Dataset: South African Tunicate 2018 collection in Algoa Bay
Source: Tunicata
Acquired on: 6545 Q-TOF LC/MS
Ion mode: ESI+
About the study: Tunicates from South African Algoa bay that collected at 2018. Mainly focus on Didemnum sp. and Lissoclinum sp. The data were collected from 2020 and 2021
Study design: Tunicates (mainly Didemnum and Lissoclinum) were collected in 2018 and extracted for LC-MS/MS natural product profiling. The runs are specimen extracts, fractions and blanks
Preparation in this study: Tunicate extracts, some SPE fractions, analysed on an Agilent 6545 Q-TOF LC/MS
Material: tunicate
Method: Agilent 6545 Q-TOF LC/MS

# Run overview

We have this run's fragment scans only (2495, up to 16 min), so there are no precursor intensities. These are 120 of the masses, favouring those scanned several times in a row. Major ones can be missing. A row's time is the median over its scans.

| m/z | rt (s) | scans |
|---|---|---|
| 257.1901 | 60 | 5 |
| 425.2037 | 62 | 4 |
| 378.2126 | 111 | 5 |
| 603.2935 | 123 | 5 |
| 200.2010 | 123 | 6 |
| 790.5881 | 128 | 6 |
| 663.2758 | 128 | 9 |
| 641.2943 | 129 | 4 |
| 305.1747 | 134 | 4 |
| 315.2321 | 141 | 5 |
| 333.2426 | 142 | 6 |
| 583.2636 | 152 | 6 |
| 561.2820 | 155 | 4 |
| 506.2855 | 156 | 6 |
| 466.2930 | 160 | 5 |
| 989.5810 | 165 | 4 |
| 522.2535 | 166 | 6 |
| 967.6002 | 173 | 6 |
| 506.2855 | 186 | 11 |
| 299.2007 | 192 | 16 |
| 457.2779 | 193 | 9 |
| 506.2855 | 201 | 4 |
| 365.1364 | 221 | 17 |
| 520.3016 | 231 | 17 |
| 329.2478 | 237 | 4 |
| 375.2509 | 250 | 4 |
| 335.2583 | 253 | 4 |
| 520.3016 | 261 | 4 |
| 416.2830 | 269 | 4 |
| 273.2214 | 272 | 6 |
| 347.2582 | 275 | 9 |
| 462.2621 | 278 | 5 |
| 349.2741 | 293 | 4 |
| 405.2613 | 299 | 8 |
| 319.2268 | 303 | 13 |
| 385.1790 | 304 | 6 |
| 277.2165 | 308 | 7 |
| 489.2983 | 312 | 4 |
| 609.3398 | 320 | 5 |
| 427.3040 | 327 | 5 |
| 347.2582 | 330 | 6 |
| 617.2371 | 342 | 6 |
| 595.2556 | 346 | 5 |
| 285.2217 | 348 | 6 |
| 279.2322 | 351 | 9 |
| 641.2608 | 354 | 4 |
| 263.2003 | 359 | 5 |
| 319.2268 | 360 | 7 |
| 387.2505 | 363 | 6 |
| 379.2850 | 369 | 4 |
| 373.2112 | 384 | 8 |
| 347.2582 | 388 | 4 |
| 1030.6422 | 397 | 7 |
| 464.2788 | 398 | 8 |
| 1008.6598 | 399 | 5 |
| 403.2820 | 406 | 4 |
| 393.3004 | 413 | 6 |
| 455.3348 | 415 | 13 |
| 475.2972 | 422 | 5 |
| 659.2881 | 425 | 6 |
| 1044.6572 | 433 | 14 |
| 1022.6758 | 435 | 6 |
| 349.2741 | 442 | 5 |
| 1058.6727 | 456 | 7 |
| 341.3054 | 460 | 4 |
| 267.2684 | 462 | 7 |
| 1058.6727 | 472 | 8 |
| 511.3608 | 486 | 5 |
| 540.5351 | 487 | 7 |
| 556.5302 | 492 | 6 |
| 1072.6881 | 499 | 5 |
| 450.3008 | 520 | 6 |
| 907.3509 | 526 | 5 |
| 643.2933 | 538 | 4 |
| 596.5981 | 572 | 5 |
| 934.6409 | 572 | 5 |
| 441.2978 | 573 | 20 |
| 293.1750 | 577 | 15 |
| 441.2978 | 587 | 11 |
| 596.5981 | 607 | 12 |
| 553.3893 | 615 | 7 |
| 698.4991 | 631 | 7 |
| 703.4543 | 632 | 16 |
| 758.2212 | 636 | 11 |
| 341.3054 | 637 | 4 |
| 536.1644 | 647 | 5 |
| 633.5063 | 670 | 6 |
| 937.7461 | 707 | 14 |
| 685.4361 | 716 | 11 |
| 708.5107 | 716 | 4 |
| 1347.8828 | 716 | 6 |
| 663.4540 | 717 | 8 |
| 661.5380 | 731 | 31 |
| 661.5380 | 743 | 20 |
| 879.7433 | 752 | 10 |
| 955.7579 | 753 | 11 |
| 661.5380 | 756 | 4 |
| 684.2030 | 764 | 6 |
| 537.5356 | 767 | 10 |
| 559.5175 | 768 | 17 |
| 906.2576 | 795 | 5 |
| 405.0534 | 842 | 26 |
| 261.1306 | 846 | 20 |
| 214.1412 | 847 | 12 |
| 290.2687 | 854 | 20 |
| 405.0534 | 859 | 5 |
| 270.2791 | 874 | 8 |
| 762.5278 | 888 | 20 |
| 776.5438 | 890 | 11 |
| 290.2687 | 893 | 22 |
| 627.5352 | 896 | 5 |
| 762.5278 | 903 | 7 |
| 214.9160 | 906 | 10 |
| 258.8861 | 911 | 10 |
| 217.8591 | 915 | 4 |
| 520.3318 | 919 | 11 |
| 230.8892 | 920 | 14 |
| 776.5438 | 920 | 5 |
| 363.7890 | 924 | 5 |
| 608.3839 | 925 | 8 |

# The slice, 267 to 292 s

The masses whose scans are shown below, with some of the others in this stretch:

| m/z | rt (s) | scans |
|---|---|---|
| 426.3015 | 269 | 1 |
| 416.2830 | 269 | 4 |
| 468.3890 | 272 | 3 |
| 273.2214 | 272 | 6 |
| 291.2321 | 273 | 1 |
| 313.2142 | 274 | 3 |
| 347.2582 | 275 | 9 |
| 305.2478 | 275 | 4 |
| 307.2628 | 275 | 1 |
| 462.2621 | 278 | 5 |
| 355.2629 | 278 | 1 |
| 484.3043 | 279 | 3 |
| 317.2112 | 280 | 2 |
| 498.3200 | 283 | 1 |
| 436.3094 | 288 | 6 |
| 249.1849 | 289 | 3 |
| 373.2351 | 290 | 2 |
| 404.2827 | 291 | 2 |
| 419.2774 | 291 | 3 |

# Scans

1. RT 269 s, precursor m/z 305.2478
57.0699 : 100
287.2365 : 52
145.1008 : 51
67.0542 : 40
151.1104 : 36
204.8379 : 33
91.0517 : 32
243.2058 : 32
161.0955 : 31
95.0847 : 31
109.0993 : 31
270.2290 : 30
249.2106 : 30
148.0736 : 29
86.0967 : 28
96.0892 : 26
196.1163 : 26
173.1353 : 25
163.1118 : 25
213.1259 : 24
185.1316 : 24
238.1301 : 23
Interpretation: Losses from the precursor: H2O to 287.2365. Low-mass fragments fit 163.1118 C11H15O+, 145.1008 C11H13+, 95.0847 C7H11+, 86.0967 C5H12N+, 67.0542 C5H7+, 57.0699 C4H9+. Possible markers: 86.0967 (leucine or isoleucine immonium). Formula: undetermined. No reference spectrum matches.

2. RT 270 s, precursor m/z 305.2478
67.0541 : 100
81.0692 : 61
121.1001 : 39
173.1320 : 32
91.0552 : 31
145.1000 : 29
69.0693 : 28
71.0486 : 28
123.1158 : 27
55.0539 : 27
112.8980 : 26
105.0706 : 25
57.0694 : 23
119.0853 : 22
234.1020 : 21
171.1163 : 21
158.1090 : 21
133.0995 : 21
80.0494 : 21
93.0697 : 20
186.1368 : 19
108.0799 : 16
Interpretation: Composition C20H33O2+; not identified further.
Annotated peaks:
- 173.1320 C13H17+
- 158.1090 C12H14+•
- 123.1158 C9H15+
- 121.1001 C9H13+
- 119.0853 C9H11+
- 105.0706 C8H9+
- 93.0697 C7H9+
- 81.0692 C6H9+
- 71.0486 C4H7O+
- 69.0693 C5H9+
- 67.0541 C5H7+
- 57.0694 C4H9+
- 55.0539 C4H7+

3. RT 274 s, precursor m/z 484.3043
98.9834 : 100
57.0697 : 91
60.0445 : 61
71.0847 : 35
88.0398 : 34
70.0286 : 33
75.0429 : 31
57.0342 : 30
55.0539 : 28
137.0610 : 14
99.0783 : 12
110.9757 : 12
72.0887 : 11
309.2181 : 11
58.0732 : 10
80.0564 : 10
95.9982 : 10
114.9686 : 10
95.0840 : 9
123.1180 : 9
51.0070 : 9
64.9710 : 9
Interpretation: A weak lead: LPS O-16:0, C22H46NO8P, [M+H]+. A better scan would help confirm this.
Annotated peaks:
- 309.2181 C15H34O4P+
- 98.9834 H4O4P+
- 88.0398 C3H6NO2+
- 71.0847 C5H11+
- 70.0286 C3H4NO+
- 60.0445 C2H6NO+
- 57.0697 C4H9+
- 57.0342 C3H5O+
- 55.0539 C4H7+

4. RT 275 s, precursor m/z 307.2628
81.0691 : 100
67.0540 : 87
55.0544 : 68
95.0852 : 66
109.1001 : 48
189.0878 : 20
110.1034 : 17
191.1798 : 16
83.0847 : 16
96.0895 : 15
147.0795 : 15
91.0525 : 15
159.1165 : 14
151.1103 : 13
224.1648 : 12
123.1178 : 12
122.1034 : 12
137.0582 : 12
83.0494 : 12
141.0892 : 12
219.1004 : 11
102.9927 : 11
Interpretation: Composition C20H35O2+; not identified further.
Annotated peaks:
- 191.1798 C14H23+
- 159.1165 C12H15+
- 147.0795 C10H11O+
- 109.1001 C8H13+
- 95.0852 C7H11+
- 83.0847 C6H11+
- 83.0494 C5H7O+
- 81.0691 C6H9+
- 67.0540 C5H7+
- 55.0544 C4H7+

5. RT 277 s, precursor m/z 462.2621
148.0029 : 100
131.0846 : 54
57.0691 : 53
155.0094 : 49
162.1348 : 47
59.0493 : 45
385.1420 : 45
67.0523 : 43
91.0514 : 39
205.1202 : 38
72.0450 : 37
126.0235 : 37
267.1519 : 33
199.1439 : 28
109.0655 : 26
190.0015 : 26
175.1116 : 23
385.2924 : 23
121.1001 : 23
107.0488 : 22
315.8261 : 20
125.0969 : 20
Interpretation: Low-mass fragments fit 131.0846 C10H11+, 125.0969 C8H13O+, 109.0655 C7H9O+, 72.0450 C3H6NO+, 59.0493 C3H7O+, 57.0691 C4H9+. Formula: undetermined. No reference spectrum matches.

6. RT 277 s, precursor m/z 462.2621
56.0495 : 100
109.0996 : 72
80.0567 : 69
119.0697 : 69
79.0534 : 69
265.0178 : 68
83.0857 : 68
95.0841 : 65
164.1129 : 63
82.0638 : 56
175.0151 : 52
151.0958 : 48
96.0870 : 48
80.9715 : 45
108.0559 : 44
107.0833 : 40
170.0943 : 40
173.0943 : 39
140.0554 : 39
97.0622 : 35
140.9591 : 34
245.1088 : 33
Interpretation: Low-mass fragments fit 119.0697 C5H11O3+, 83.0857 C6H11+, 79.0534 C6H7+, 56.0495 C3H6N+. Formula: undetermined. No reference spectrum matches.

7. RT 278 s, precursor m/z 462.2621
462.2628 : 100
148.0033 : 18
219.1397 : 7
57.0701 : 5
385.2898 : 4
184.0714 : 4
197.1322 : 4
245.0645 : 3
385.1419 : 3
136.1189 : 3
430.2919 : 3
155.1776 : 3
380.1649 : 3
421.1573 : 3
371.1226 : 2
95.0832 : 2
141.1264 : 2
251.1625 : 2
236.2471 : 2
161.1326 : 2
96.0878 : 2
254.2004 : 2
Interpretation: Low-mass fragments fit 161.1326 C12H17+, 57.0701 C4H9+. Formula: undetermined. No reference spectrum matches.

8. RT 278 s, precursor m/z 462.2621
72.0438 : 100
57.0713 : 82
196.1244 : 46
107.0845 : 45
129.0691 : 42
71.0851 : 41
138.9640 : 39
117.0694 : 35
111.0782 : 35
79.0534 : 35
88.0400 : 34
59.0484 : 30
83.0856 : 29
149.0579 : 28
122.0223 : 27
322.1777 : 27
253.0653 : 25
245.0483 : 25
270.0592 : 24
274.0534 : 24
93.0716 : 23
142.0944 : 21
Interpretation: Low-mass fragments fit 129.0691 C10H9+, 117.0694 C9H9+, 88.0400 C3H6NO2+, 83.0856 C6H11+, 79.0534 C6H7+, 72.0438 C3H6NO+, 71.0851 C5H11+, 59.0484 C3H7O+. Formula: undetermined. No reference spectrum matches.

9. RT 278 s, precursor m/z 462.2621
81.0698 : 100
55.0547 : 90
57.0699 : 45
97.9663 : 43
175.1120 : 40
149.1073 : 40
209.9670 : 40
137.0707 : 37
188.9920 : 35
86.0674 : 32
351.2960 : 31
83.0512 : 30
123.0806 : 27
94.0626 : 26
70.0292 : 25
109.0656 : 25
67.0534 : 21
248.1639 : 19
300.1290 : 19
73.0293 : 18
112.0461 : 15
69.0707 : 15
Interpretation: Low-mass fragments fit 149.1073 C9H13N2+, 123.0806 C8H11O+, 109.0656 C7H9O+, 81.0698 C6H9+, 70.0292 C3H4NO+, 69.0707 C5H9+, 67.0534 C5H7+, 57.0699 C4H9+, 55.0547 C4H7+. Formula: undetermined. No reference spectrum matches.

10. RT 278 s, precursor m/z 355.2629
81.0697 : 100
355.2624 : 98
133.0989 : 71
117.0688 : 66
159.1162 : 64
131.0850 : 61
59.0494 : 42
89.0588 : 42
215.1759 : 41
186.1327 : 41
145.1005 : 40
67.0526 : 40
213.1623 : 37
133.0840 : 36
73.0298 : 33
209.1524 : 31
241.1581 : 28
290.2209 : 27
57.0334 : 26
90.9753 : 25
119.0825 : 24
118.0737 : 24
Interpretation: Composition C24H35O2+; not identified further.

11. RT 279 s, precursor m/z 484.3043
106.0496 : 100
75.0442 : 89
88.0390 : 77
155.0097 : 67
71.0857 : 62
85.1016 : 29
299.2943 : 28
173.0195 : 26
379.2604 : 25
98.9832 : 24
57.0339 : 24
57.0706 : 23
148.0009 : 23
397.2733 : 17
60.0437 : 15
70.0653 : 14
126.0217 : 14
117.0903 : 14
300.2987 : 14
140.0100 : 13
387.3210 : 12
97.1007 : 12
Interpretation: [M+H]+ of LPS O-16:0, C22H46NO8P.
Annotated peaks:
- 379.2604 C19H40O5P+
- 299.2943 C19H39O2+
- 155.0097 C3H8O5P+
- 140.0100 C2H7NO4P+
- 117.0903 C6H13O2+
- 106.0496 C3H8NO3+
- 98.9832 H4O4P+
- 97.1007 C7H13+
- 88.0390 C3H6NO2+
- 85.1016 C6H13+
- 75.0442 C3H7O2+
- 71.0857 C5H11+
- 70.0653 C4H8N+
- 60.0437 C2H6NO+
- 57.0706 C4H9+
- 57.0339 C3H5O+

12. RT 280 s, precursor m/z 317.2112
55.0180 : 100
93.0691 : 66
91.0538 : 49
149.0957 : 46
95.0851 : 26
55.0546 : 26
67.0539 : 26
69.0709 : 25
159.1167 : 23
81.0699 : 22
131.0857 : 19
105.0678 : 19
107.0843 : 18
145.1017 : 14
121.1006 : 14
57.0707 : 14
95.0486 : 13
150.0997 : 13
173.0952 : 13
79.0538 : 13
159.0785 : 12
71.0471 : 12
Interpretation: Likely formula C20H28O3 ([M+H]+, ion C20H29O3+).
Ranked candidates for C20H28O3 [M+H]+:
- Cinerin i, CC=CCC1=C(C)C(OC(=O)C2C(C=C(C)C)C2(C)C)CC1=O (0.07)
- C=CC1(C)CC2CCC3C(C)(C(=O)O)CCCC3(C)C2=CC1=O (0.04)
- something else (0.89)
Annotated peaks:
- 173.0952 C12H13O+
- 159.1167 C12H15+
- 149.0957 C10H13O+
- 145.1017 C11H13+
- 131.0857 C10H11+
- 121.1006 C9H13+
- 95.0851 C7H11+
- 95.0486 C6H7O+
- 93.0691 C7H9+
- 91.0538 C7H7+
- 81.0699 C6H9+
- 79.0538 C6H7+
- 67.0539 C5H7+
- 57.0707 C4H9+
- 55.0546 C4H7+
- 55.0180 C3H3O+

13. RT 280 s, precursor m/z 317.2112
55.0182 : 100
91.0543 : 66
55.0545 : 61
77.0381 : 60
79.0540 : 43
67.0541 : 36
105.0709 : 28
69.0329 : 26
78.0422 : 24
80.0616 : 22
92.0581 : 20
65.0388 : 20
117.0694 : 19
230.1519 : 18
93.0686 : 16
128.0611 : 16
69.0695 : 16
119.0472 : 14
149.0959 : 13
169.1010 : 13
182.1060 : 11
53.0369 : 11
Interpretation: Likely formula C20H28O3 ([M+H]+, ion C20H29O3+).
Annotated peaks:
- 169.1010 C13H13+
- 149.0959 C10H13O+
- 128.0611 C10H8+•
- 117.0694 C9H9+
- 91.0543 C7H7+
- 79.0540 C6H7+
- 77.0381 C6H5+
- 69.0695 C5H9+
- 69.0329 C4H5O+
- 67.0541 C5H7+
- 65.0388 C5H5+
- 55.0545 C4H7+
- 55.0182 C3H3O+

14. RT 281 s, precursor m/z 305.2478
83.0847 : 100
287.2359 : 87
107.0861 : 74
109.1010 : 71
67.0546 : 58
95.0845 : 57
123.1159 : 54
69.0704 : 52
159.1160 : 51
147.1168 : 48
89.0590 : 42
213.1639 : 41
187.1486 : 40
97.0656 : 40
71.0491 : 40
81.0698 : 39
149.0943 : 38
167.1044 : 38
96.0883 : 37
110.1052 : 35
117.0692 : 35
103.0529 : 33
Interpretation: Composition C20H33O2+; not identified further.
Annotated peaks:
- 287.2359 C20H31O+ loss of H2O
- 187.1486 C14H19+
- 159.1160 C12H15+
- 147.1168 C11H15+
- 123.1159 C9H15+
- 117.0692 C9H9+
- 109.1010 C8H13+
- 107.0861 C8H11+
- 97.0656 C6H9O+
- 83.0847 C6H11+
- 81.0698 C6H9+
- 71.0491 C4H7O+
- 69.0704 C5H9+
- 67.0546 C5H7+

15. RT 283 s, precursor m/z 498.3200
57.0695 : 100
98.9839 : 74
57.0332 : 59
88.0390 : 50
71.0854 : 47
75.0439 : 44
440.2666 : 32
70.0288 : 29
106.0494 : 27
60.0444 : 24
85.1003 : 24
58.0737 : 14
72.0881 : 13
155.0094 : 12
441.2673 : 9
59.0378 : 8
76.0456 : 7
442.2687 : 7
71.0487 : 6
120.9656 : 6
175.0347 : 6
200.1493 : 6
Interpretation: A weak lead: LPS O-17:0, C23H48NO8P, [M+H]+.
Annotated peaks:
- 155.0094 C3H8O5P+
- 106.0494 C3H8NO3+
- 98.9839 H4O4P+
- 88.0390 C3H6NO2+
- 85.1003 C6H13+
- 75.0439 C3H7O2+
- 71.0854 C5H11+
- 71.0487 C4H7O+
- 70.0288 C3H4NO+
- 60.0444 C2H6NO+
- 57.0695 C4H9+
- 57.0332 C3H5O+

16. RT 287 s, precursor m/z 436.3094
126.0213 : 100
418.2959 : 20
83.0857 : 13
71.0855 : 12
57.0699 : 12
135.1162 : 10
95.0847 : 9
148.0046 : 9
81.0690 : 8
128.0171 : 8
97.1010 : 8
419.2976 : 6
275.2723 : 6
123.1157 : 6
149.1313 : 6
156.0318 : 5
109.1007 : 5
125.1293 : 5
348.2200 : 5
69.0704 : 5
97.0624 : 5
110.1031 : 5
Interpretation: Tentative composition C22H46NO5S+. Likely class: Fatty Acyls.
Ranked candidates for C22H45NO5S [M+H]+:
- CCCCCCCCCCCCCCCCCC(O)CC(=O)NCCS(=O)(=O)O (in silico) (0.17)
- something else (0.83)
Annotated peaks:
- 418.2959 C22H44NO4S+ loss of H2O
- 348.2200 C17H34NO4S+ loss of C5H12O
- 275.2723 C20H35+
- 156.0318 C3H10NO4S+
- 135.1162 C10H15+
- 128.0171 C5H6NOS+
- 126.0213 C2H8NO3S+
- 109.1007 C8H13+
- 97.1010 C7H13+
- 95.0847 C7H11+
- 83.0857 C6H11+
- 81.0690 C6H9+
- 71.0855 C5H11+
- 69.0704 C5H9+
- 57.0699 C4H9+

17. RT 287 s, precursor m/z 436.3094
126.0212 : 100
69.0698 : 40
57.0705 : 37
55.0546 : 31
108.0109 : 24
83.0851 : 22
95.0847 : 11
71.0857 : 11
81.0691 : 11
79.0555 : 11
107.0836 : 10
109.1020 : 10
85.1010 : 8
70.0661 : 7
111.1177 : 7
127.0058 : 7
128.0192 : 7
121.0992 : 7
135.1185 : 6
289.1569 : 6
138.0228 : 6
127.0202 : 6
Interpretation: Tentative composition C22H46NO5S+.
Ranked candidates for C22H45NO5S [M+H]+:
- CCCCCCCCCCCCCCCCCC(O)CC(=O)NCCS(=O)(=O)O (in silico) (0.11)
- something else (0.89)
Annotated peaks:
- 138.0228 C3H8NO3S+
- 127.0202 C6H7OS+
- 127.0058 C2H7O4S+
- 126.0212 C2H8NO3S+
- 111.1177 C8H15+
- 109.1020 C8H13+
- 108.0109 C2H6NO2S+
- 95.0847 C7H11+
- 85.1010 C6H13+
- 83.0851 C6H11+
- 81.0691 C6H9+
- 71.0857 C5H11+
- 69.0698 C5H9+
- 57.0705 C4H9+
- 55.0546 C4H7+

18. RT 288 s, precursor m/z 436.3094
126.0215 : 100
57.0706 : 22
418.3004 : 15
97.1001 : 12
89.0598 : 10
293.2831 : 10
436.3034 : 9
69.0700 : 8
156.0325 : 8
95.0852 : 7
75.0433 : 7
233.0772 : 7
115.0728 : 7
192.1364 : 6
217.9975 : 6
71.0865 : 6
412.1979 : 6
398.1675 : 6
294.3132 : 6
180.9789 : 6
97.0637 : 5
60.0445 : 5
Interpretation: Tentative composition C22H46NO5S+.
Ranked candidates for C22H45NO5S [M+H]+:
- CCCCCCCCCCCCCCCCCC(O)CC(=O)NCCS(=O)(=O)O (in silico) (0.13)
- something else (0.87)
Annotated peaks:
- 418.3004 C22H44NO4S+ loss of H2O
- 293.2831 C20H37O+
- 156.0325 C3H10NO4S+
- 126.0215 C2H8NO3S+
- 97.1001 C7H13+
- 95.0852 C7H11+
- 75.0433 C3H7O2+
- 69.0700 C5H9+
- 60.0445 C2H6NO+
- 57.0706 C4H9+

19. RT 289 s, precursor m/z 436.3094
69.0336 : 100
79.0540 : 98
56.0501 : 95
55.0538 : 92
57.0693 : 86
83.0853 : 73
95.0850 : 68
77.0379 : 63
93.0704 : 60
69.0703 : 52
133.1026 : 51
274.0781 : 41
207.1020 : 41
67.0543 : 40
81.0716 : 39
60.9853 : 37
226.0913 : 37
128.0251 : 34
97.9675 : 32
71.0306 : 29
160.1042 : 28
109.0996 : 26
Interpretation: Low-mass fragments fit 95.0850 C7H11+, 93.0704 C7H9+, 83.0853 C6H11+, 79.0540 C6H7+, 77.0379 C6H5+, 69.0703 C5H9+, 69.0336 C4H5O+, 67.0543 C5H7+, 57.0693 C4H9+, 56.0501 C3H6N+, 55.0538 C4H7+. Formula candidates: C22H46NO5S+, score 0.40. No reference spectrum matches.

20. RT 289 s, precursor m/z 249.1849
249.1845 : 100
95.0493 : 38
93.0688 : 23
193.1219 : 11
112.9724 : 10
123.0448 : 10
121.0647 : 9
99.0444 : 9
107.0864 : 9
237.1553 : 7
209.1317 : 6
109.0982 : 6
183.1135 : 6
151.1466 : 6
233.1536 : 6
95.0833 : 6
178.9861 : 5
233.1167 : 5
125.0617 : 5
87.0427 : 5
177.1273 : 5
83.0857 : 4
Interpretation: Composition C16H25O2+; not identified further.
Annotated peaks:
- 249.1845 C16H25O2+ precursor
- 233.1536 C15H21O2+ loss of CH4
- 193.1219 C12H17O2+ loss of C4H8
- 177.1273 C12H17O+ loss of C4H8O
- 123.0448 C7H7O2+
- 121.0647 C8H9O+
- 107.0864 C8H11+
- 99.0444 C5H7O2+
- 95.0493 C6H7O+
- 93.0688 C7H9+
- 83.0857 C6H11+

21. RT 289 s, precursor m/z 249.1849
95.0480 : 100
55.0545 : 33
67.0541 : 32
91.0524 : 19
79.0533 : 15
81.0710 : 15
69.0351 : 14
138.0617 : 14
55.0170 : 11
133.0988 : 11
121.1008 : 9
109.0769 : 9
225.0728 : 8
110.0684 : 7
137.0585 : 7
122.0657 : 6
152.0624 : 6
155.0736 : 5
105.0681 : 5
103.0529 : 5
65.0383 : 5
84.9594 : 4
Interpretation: Tentative composition C16H25O2+.

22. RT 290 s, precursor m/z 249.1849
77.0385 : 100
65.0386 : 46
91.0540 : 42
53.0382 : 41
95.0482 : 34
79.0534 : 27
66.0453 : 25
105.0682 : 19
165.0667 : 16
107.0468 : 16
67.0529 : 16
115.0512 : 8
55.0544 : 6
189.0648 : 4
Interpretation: Likely formula C16H24O2 ([M+H]+, ion C16H25O2+).
Annotated peaks:
- 95.0482 C6H7O+
- 91.0540 C7H7+
- 79.0534 C6H7+
- 77.0385 C6H5+
- 65.0386 C5H5+
- 55.0544 C4H7+
- 53.0382 C4H5+

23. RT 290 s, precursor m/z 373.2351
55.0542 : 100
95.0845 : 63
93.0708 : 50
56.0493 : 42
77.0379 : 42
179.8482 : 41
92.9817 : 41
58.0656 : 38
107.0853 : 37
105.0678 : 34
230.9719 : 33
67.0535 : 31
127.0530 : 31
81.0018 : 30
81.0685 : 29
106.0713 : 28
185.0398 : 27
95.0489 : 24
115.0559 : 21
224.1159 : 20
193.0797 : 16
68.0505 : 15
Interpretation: Tentative composition C21H34NaO4+.

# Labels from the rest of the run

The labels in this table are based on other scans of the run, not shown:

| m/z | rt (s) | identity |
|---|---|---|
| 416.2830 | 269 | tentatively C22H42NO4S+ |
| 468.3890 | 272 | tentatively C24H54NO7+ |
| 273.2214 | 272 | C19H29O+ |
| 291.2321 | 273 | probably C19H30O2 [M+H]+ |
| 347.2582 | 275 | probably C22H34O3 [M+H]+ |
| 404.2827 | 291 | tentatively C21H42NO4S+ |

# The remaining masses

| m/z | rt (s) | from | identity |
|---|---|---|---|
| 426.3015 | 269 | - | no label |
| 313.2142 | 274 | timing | probably [M+Na]+ of the molecule that gives 291.2321 (C19H30O2) |
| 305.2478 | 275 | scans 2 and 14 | C20H33O2+ |
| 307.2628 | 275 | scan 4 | C20H35O2+ |
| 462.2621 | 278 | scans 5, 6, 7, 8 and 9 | no label |
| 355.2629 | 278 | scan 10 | probably C24H35O2+ |
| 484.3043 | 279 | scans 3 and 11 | LPS O-16:0, C22H46NO8P [M+H]+ |
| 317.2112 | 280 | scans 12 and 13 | probably C20H28O3 [M+H]+ |
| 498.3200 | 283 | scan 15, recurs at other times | tentatively LPS O-17:0, C23H48NO8P [M+H]+ (perhaps background, or a peak's tail) |
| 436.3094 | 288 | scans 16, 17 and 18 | tentatively C22H46NO5S+ |
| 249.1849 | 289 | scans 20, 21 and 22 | probably C16H24O2 [M+H]+ |
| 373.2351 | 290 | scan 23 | tentatively C21H34NaO4+ |
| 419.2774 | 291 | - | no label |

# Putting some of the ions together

- At 273 s, 2 masses probably come from one molecule, C19H30O2: 291.2321 [M+H]+ and 313.2142 [M+Na]+.